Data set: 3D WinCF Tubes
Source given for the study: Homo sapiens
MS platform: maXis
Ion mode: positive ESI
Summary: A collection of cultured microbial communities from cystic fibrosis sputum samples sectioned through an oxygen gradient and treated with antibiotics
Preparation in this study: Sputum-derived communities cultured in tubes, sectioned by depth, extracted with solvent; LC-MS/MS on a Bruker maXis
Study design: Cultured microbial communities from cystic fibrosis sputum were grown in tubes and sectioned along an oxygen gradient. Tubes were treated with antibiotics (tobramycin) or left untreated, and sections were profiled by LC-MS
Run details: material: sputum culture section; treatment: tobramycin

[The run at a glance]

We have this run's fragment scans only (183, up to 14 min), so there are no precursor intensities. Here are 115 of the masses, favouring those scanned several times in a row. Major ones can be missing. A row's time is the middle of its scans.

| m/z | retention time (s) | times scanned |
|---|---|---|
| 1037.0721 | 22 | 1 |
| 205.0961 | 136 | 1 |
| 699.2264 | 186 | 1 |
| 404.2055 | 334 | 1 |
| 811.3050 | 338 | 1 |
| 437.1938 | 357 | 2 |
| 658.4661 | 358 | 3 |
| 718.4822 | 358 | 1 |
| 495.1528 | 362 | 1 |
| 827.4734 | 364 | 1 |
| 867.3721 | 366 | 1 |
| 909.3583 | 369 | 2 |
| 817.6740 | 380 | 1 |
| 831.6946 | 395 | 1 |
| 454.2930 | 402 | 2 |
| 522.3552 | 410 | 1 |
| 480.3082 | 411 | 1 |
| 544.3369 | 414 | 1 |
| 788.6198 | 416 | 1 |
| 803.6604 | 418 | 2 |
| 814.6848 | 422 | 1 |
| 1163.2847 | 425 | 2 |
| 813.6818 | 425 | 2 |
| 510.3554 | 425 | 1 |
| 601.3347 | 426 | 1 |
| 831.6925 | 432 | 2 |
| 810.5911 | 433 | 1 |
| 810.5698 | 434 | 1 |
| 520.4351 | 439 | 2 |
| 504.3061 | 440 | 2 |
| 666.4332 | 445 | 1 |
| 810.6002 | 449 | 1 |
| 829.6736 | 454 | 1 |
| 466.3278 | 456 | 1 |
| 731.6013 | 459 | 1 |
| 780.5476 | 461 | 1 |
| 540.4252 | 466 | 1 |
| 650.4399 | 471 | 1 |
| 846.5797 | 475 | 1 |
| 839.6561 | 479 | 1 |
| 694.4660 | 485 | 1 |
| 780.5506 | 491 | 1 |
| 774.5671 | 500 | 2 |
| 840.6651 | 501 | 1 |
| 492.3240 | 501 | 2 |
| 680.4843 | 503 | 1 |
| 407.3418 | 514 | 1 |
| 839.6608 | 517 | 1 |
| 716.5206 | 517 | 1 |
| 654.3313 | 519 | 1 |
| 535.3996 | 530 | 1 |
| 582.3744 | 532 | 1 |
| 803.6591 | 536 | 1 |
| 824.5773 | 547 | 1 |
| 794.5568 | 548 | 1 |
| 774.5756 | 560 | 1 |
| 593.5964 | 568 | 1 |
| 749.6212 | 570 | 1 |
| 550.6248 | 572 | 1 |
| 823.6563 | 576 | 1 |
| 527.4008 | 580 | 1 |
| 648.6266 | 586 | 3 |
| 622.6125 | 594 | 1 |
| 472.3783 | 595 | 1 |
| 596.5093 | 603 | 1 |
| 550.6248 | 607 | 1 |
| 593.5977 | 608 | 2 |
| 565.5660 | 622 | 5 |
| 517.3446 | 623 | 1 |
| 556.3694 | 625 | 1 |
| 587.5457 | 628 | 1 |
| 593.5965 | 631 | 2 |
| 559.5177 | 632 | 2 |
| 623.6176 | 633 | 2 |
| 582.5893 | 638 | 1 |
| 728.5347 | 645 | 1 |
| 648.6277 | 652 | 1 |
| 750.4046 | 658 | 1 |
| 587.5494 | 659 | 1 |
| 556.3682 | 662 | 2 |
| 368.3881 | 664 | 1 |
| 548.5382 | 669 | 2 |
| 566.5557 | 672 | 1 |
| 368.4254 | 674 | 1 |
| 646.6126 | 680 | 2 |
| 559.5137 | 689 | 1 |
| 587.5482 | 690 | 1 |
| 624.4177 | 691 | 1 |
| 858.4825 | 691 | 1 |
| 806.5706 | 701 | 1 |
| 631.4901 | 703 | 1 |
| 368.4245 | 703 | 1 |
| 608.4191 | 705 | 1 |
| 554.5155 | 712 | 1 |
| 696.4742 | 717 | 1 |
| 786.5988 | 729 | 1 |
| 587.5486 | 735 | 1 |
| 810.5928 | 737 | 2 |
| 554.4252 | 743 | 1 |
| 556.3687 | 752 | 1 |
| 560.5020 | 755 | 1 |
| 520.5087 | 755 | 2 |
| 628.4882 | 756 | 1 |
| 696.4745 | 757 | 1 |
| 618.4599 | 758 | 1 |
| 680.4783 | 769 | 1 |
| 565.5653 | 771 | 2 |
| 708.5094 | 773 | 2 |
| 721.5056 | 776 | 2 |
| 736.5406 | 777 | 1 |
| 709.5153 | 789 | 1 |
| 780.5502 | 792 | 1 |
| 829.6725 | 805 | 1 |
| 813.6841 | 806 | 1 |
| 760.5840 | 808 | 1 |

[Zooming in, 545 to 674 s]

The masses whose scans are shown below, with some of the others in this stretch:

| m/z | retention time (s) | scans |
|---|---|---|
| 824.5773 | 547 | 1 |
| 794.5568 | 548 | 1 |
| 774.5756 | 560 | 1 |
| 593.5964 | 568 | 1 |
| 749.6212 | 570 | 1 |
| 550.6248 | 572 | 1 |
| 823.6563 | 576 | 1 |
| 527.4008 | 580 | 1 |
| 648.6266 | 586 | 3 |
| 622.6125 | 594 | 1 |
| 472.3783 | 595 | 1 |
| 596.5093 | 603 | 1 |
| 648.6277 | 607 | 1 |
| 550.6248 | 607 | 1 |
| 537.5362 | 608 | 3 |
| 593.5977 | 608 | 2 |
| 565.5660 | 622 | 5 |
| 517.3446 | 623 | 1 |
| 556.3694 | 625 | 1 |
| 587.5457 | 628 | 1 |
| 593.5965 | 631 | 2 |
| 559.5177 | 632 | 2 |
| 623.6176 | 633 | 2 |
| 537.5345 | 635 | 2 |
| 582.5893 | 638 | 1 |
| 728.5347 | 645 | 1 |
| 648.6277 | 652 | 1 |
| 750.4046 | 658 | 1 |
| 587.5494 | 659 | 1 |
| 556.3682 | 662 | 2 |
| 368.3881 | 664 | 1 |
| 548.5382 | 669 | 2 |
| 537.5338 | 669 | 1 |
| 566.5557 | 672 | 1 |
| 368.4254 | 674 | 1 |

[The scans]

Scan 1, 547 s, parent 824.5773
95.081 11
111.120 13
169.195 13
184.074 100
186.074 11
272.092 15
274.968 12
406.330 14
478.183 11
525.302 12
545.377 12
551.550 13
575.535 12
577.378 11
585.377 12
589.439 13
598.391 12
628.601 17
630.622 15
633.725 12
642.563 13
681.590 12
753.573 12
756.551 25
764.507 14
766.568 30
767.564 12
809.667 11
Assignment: A weak lead: PC 38:5;O, C46H82NO9P, [M+H]+.
Fragment ions:
- 766.568 C44H81NO7P+ (C2H2O2 lost)
- 756.551 C42H79NO8P+ (C4H4O lost)
- 753.573 C44H82O7P+ (C2HNO2 lost)
- 628.601 C42H78NO2+
- 589.439 C36H62O4P+
- 575.535 C38H71O3+
- 551.550 C40H71+
- 406.330 C25H44NO3+
- 272.092 C15H14NO4+
- 186.074 C8H12NO4+
- 169.195 C12H25+

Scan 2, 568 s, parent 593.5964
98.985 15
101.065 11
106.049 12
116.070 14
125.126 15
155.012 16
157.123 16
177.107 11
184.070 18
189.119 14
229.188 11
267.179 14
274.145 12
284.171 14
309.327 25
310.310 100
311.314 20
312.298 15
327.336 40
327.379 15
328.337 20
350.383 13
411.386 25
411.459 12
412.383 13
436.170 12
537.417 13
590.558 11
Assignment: Best ion formula, uncertain: C38H77N2O2+. Much of the strong signal is not assigned to this ion.

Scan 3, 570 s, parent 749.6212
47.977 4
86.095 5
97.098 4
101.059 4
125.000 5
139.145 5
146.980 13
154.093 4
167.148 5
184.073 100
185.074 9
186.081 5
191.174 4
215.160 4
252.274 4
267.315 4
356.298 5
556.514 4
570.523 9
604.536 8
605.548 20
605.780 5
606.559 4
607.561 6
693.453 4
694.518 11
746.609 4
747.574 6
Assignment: Best ion formula, uncertain: C41H86N2O7P+. This scan alone may not settle the call.
Fragment ions:
- 606.559 C35H77NO4P+
- 570.523 C38H68NO2+
- 125.000 C2H6O4P+
- 101.059 C5H9O2+
- 86.095 C5H12N+

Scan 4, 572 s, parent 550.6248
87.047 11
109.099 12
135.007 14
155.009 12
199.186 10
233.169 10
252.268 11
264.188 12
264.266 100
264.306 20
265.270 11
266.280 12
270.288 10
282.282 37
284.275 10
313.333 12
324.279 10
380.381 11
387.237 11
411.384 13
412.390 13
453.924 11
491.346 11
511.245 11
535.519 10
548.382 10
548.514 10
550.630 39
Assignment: Best ion formula, uncertain: C38H80N+. This scan alone may not settle the call. Much of the strong signal is not assigned to this ion.

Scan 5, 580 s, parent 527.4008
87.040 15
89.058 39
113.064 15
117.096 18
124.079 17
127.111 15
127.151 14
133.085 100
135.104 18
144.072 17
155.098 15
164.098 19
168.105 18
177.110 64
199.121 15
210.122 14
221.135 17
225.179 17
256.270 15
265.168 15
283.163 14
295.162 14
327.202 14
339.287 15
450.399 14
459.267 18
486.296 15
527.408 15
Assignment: By mass alone: 89.058 C4H9O2+. Often a marker: 89.058 (polyethylene glycol unit); isomers are possible.

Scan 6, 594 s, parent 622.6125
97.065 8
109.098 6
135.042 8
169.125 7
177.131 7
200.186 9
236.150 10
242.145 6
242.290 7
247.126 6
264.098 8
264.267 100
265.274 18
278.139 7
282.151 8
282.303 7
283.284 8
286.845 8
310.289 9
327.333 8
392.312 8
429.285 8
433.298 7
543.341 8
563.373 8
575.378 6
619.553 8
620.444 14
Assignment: Likely the lipid Cer 40:1;O2 (C40H79NO3, [M+H]+).
Fragment ions:
- 264.267 C18H34N+
- 97.065 C6H9O+

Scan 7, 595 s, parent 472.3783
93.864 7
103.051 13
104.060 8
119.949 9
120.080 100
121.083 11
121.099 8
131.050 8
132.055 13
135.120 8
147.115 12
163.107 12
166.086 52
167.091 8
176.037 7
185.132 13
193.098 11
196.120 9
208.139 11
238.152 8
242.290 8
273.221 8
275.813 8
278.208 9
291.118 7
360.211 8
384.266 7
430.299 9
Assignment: Best ion formula, uncertain: C30H50NO3+.
Fragment ions:
- 273.221 C19H29O+
- 185.132 C14H17+
- 166.086 C9H12NO2+
- 147.115 C11H15+
- 131.050 C9H7O+
- 120.080 C8H10N+

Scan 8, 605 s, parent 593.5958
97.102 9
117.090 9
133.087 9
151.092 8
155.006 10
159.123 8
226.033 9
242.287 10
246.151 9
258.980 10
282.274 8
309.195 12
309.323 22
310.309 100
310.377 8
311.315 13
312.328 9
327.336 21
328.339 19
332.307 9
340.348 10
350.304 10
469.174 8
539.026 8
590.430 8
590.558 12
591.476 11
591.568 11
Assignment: C38H77N2O2+; most likely C38H76N2O2 as [M+H]+. No structure assigned.
Ranked candidates for C38H76N2O2 [M+H]+:
- CCCCCCCCCCCCCCCCCC(=O)NCCNC(=O)CCCCCCCCCCCCCCCCC, p=0.48
- CC(C)CCCCCCCCCCCCCCC(=O)NCCNC(=O)CCCCCCCCCCCCCCC(C)C, p=0.07
- other, p=0.45
Fragment ions:
- 327.336 C20H43N2O+
- 310.309 C20H40NO+
- 309.323 C20H41N2+
- 117.090 C6H13O2+
- 97.102 C7H13+

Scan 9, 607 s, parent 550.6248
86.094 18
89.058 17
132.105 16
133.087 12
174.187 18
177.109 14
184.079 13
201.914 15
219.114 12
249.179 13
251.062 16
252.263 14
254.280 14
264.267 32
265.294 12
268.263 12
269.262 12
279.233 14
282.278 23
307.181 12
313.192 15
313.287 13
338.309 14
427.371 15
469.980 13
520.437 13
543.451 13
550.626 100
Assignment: Best ion formula, uncertain: C38H80N+. This scan alone may not settle the call. Much of the strong signal is not assigned to this ion.

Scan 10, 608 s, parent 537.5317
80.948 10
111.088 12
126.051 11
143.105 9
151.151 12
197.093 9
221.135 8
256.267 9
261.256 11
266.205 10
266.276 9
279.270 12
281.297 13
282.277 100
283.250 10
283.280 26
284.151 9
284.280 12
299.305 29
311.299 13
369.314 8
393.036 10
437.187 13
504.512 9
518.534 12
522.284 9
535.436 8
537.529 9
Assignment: C34H69N2O2+; most likely C34H68N2O2 as [M+H]+. No structure assigned. This scan alone may not settle the call.
Ranked candidates for C34H68N2O2 [M+H]+:
- N-[2-(hexadecanoylamino)ethyl]hexadecanamide, CCCCCCCCCCCCCCCC(=O)NCCNC(=O)CCCCCCCCCCCCCCC, p=0.24
- 2-hexyl-N-[2-(2-hexyldecanoylamino)ethyl]decanamide, CCCCCCCCC(CCCCCC)C(=O)NCCNC(=O)C(CCCCCC)CCCCCCCC, p=0.03
- other, p=0.73
Fragment ions:
- 537.529 C34H69N2O2+ (precursor)
- 299.305 C18H39N2O+
- 282.277 C18H36NO+
- 281.297 C18H37N2+
- 279.270 C19H35O+
- 261.256 C19H33+
- 143.105 C8H15O2+

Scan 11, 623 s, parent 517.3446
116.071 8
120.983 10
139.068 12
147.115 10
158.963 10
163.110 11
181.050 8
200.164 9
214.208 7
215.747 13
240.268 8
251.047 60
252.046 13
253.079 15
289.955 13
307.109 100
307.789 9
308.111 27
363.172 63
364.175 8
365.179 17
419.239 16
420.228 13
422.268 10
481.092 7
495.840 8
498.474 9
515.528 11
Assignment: C31H50O4P+; most likely C31H49O4P as [M+H]+. No structure assigned. This scan alone may not settle the call.
Ranked candidates for C31H49O4P [M+H]+:
- CC(C)OP(=O)(Oc1ccc(C(C)(C)C)cc1C(C)(C)C)Oc1ccc(C(C)(C)C)cc1C(C)(C)C (in silico), p=0.13
- CCCOP(=O)(Oc1ccc(C(C)(C)C)cc1C(C)(C)C)Oc1ccc(C(C)(C)C)cc1C(C)(C)C (in silico), p=0.06
- other, p=0.81
Fragment ions:
- 363.172 C20H28O4P+
- 307.109 C16H20O4P+

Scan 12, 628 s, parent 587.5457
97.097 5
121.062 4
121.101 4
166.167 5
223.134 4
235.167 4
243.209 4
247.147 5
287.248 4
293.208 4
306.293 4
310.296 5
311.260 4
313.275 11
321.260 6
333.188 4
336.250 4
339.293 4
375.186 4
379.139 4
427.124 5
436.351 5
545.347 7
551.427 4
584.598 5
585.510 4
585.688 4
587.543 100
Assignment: Composition C36H72N2NaO2+; not identified further. Another ion of the same compound would help confirm this.

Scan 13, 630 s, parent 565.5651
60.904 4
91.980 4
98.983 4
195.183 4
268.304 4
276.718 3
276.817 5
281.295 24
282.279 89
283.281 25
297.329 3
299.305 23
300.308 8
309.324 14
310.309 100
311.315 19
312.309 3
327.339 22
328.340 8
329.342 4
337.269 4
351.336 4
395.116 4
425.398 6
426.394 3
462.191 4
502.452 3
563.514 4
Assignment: [M+H]+ of C36H72N2O2; probably N-[2-(hexadecanoylamino)ethyl]octadecanamide, CCCCCCCCCCCCCCCCCC(=O)NCCNC(=O)CCCCCCCCCCCCCCC or a near isomer.
Fragment ions:
- 327.339 C20H43N2O+
- 310.309 C20H40NO+
- 309.324 C20H41N2+
- 299.305 C18H39N2O+
- 282.279 C18H36NO+
- 281.295 C18H37N2+

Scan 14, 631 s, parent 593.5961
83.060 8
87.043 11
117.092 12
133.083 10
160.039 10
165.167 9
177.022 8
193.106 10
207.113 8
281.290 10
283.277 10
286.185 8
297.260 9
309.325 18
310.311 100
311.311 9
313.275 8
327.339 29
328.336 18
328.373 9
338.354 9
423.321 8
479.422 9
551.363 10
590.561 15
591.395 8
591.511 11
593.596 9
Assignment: Best ion formula, uncertain: C38H77N2O2+.
Ranked candidates for C38H76N2O2 [M+H]+:
- CCCCCCCCCCCCCCCCCC(=O)NCCNC(=O)CCCCCCCCCCCCCCCCC, p=0.44
- CC(C)CCCCCCCCCCCCCCC(=O)NCCNC(=O)CCCCCCCCCCCCCCC(C)C, p=0.05
- other, p=0.51
Fragment ions:
- 593.596 C38H77N2O2+ (precursor)
- 310.311 C20H40NO+
- 309.325 C20H41N2+
- 87.043 C4H7O2+
- 83.060 C4H7N2+

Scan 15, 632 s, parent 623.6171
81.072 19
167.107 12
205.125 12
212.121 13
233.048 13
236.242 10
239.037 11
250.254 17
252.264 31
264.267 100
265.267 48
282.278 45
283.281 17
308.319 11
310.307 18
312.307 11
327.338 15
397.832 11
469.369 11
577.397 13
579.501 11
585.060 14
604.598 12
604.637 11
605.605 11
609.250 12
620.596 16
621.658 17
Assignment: Best ion formula, uncertain: C40H80NO3+. What was isolated is the M+1 isotope of that ion.

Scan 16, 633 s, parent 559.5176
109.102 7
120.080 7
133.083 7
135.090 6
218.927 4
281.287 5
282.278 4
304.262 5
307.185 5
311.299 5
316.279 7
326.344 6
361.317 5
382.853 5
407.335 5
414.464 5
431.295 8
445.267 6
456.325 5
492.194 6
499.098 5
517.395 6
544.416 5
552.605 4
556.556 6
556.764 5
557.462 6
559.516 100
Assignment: Composition C34H68N2NaO2+; not identified further. Another ion of the same compound would help confirm this.

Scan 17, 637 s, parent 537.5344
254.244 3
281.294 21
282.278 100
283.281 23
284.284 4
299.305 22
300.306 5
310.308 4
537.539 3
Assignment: Tentatively N-[2-(hexadecanoylamino)ethyl]hexadecanamide, CCCCCCCCCCCCCCCC(=O)NCCNC(=O)CCCCCCCCCCCCCCC or a related isomer (C34H68N2O2, [M+H]+). Likely class: Fatty Acyls.
Fragment ions:
- 537.539 C34H69N2O2+ (precursor)
- 299.305 C18H39N2O+
- 282.278 C18H36NO+
- 281.294 C18H37N2+

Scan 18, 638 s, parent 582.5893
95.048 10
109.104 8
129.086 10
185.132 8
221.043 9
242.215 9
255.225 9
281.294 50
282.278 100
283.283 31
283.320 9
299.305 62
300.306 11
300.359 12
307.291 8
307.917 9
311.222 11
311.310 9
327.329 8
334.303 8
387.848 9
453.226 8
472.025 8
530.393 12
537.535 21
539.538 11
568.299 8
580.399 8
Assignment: Best ion formula, uncertain: C36H76N3O2+. Another ion of the same compound would help confirm this.
Fragment ions:
- 537.535 C34H69N2O2+ (C2H7N lost)
- 299.305 C18H39N2O+
- 282.278 C18H36NO+
- 281.294 C18H37N2+
- 185.132 C14H17+
- 95.048 C6H7O+

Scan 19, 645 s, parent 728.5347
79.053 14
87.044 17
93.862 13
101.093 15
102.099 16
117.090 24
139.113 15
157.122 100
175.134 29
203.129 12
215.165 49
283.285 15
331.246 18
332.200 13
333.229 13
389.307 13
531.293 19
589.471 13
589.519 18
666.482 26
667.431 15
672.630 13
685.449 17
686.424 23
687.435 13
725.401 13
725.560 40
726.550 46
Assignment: By mass alone: 139.113 C9H15O+, 87.044 C4H7O2+.

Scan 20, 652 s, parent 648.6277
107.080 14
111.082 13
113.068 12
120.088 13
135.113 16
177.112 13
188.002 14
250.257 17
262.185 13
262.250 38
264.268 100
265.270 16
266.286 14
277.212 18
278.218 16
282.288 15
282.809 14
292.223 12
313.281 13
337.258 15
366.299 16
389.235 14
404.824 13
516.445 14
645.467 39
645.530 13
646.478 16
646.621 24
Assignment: Best ion formula, uncertain: C42H82NO3+. Much of the strong signal is not assigned to this ion.

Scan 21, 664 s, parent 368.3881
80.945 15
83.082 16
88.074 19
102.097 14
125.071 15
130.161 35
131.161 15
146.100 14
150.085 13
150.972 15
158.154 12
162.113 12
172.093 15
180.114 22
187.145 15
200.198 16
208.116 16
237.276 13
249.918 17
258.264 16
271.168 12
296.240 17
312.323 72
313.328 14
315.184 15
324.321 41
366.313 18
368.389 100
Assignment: Best ion formula, uncertain: C24H50NO+.

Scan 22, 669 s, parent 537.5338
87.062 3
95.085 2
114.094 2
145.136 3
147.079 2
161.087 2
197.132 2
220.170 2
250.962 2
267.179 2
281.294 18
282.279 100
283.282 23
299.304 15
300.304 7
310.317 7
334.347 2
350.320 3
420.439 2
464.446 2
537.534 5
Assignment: Tentatively N-[2-(hexadecanoylamino)ethyl]hexadecanamide, CCCCCCCCCCCCCCCC(=O)NCCNC(=O)CCCCCCCCCCCCCCC or a related isomer (C34H68N2O2, [M+H]+).
Fragment ions:
- 537.534 C34H69N2O2+ (precursor)
- 299.304 C18H39N2O+
- 282.279 C18H36NO+
- 281.294 C18H37N2+

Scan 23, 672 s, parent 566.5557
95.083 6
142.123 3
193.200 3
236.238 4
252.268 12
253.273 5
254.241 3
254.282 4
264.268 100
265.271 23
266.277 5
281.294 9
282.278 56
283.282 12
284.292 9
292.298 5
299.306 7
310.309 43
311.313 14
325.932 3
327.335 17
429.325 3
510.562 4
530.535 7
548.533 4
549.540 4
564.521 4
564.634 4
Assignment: A weak lead: Cer 36:1;O2, C36H71NO3, [M+H]+. This scan alone may not settle the call.
Fragment ions:
- 548.533 C36H70NO2+ (H2O lost)
- 510.562 C34H72NO+ (C2O2 lost)
- 310.309 C20H40NO+
- 292.298 C20H38N+
- 284.292 C18H38NO+
- 282.278 C18H36NO+
- 264.268 C18H34N+
- 254.282 C17H36N+
- 252.268 C17H34N+

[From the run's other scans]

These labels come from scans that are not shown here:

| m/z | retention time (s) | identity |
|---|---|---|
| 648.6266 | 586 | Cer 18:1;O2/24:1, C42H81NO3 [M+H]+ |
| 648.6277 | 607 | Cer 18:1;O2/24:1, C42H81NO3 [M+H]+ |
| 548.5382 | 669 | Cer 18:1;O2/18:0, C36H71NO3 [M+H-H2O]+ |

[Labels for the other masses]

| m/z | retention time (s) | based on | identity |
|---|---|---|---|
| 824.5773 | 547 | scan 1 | tentatively PC 38:5;O, C46H82NO9P [M+H]+ |
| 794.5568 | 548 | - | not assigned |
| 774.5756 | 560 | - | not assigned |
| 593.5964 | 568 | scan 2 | tentatively C38H77N2O2+ (the spectrum may be mixed) |
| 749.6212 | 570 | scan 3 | tentatively C41H86N2O7P+ |
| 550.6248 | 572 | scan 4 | tentatively C38H80N+ (the spectrum may be mixed) |
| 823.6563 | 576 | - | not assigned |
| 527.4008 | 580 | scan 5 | not assigned |
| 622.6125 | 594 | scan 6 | likely Cer 40:1;O2, C40H79NO3 [M+H]+ |
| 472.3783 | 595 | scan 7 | tentatively C30H50NO3+ |
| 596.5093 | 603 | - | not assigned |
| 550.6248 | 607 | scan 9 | tentatively C38H80N+ (the spectrum may be mixed) |
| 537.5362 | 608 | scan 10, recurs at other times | probably C34H68N2O2 [M+H]+ (perhaps background, or a peak's tail) |
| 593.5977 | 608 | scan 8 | probably C38H76N2O2 [M+H]+ |
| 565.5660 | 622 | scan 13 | likely N-[2-(hexadecanoylamino)ethyl]octadecanamide or an isomer, C36H72N2O2 [M+H]+, usually a lab contaminant |
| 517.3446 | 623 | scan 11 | probably C31H49O4P [M+H]+ |
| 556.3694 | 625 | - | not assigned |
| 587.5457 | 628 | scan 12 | probably C36H72N2NaO2+ |
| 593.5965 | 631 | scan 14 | tentatively C38H77N2O2+ |
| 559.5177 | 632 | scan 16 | probably C34H68N2NaO2+ |
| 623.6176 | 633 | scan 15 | perhaps an isotope peak of C40H80NO3+ |
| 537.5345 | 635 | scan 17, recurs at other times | tentatively N-[2-(hexadecanoylamino)ethyl]hexadecanamide or an isomer, C34H68N2O2 [M+H]+, usually a lab contaminant (perhaps background, or a peak's tail) |
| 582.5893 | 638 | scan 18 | tentatively C36H76N3O2+ |
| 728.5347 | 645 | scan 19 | not assigned |
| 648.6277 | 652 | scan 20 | tentatively C42H82NO3+ (the spectrum may be mixed) |
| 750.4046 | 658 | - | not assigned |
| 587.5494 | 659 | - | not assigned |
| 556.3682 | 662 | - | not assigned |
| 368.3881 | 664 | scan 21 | tentatively C24H50NO+ |
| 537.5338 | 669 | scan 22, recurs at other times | tentatively N-[2-(hexadecanoylamino)ethyl]hexadecanamide or an isomer, C34H68N2O2 [M+H]+, usually a lab contaminant (perhaps background, or a peak's tail) |
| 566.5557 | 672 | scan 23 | tentatively Cer 36:1;O2, C36H71NO3 [M+H]+ |
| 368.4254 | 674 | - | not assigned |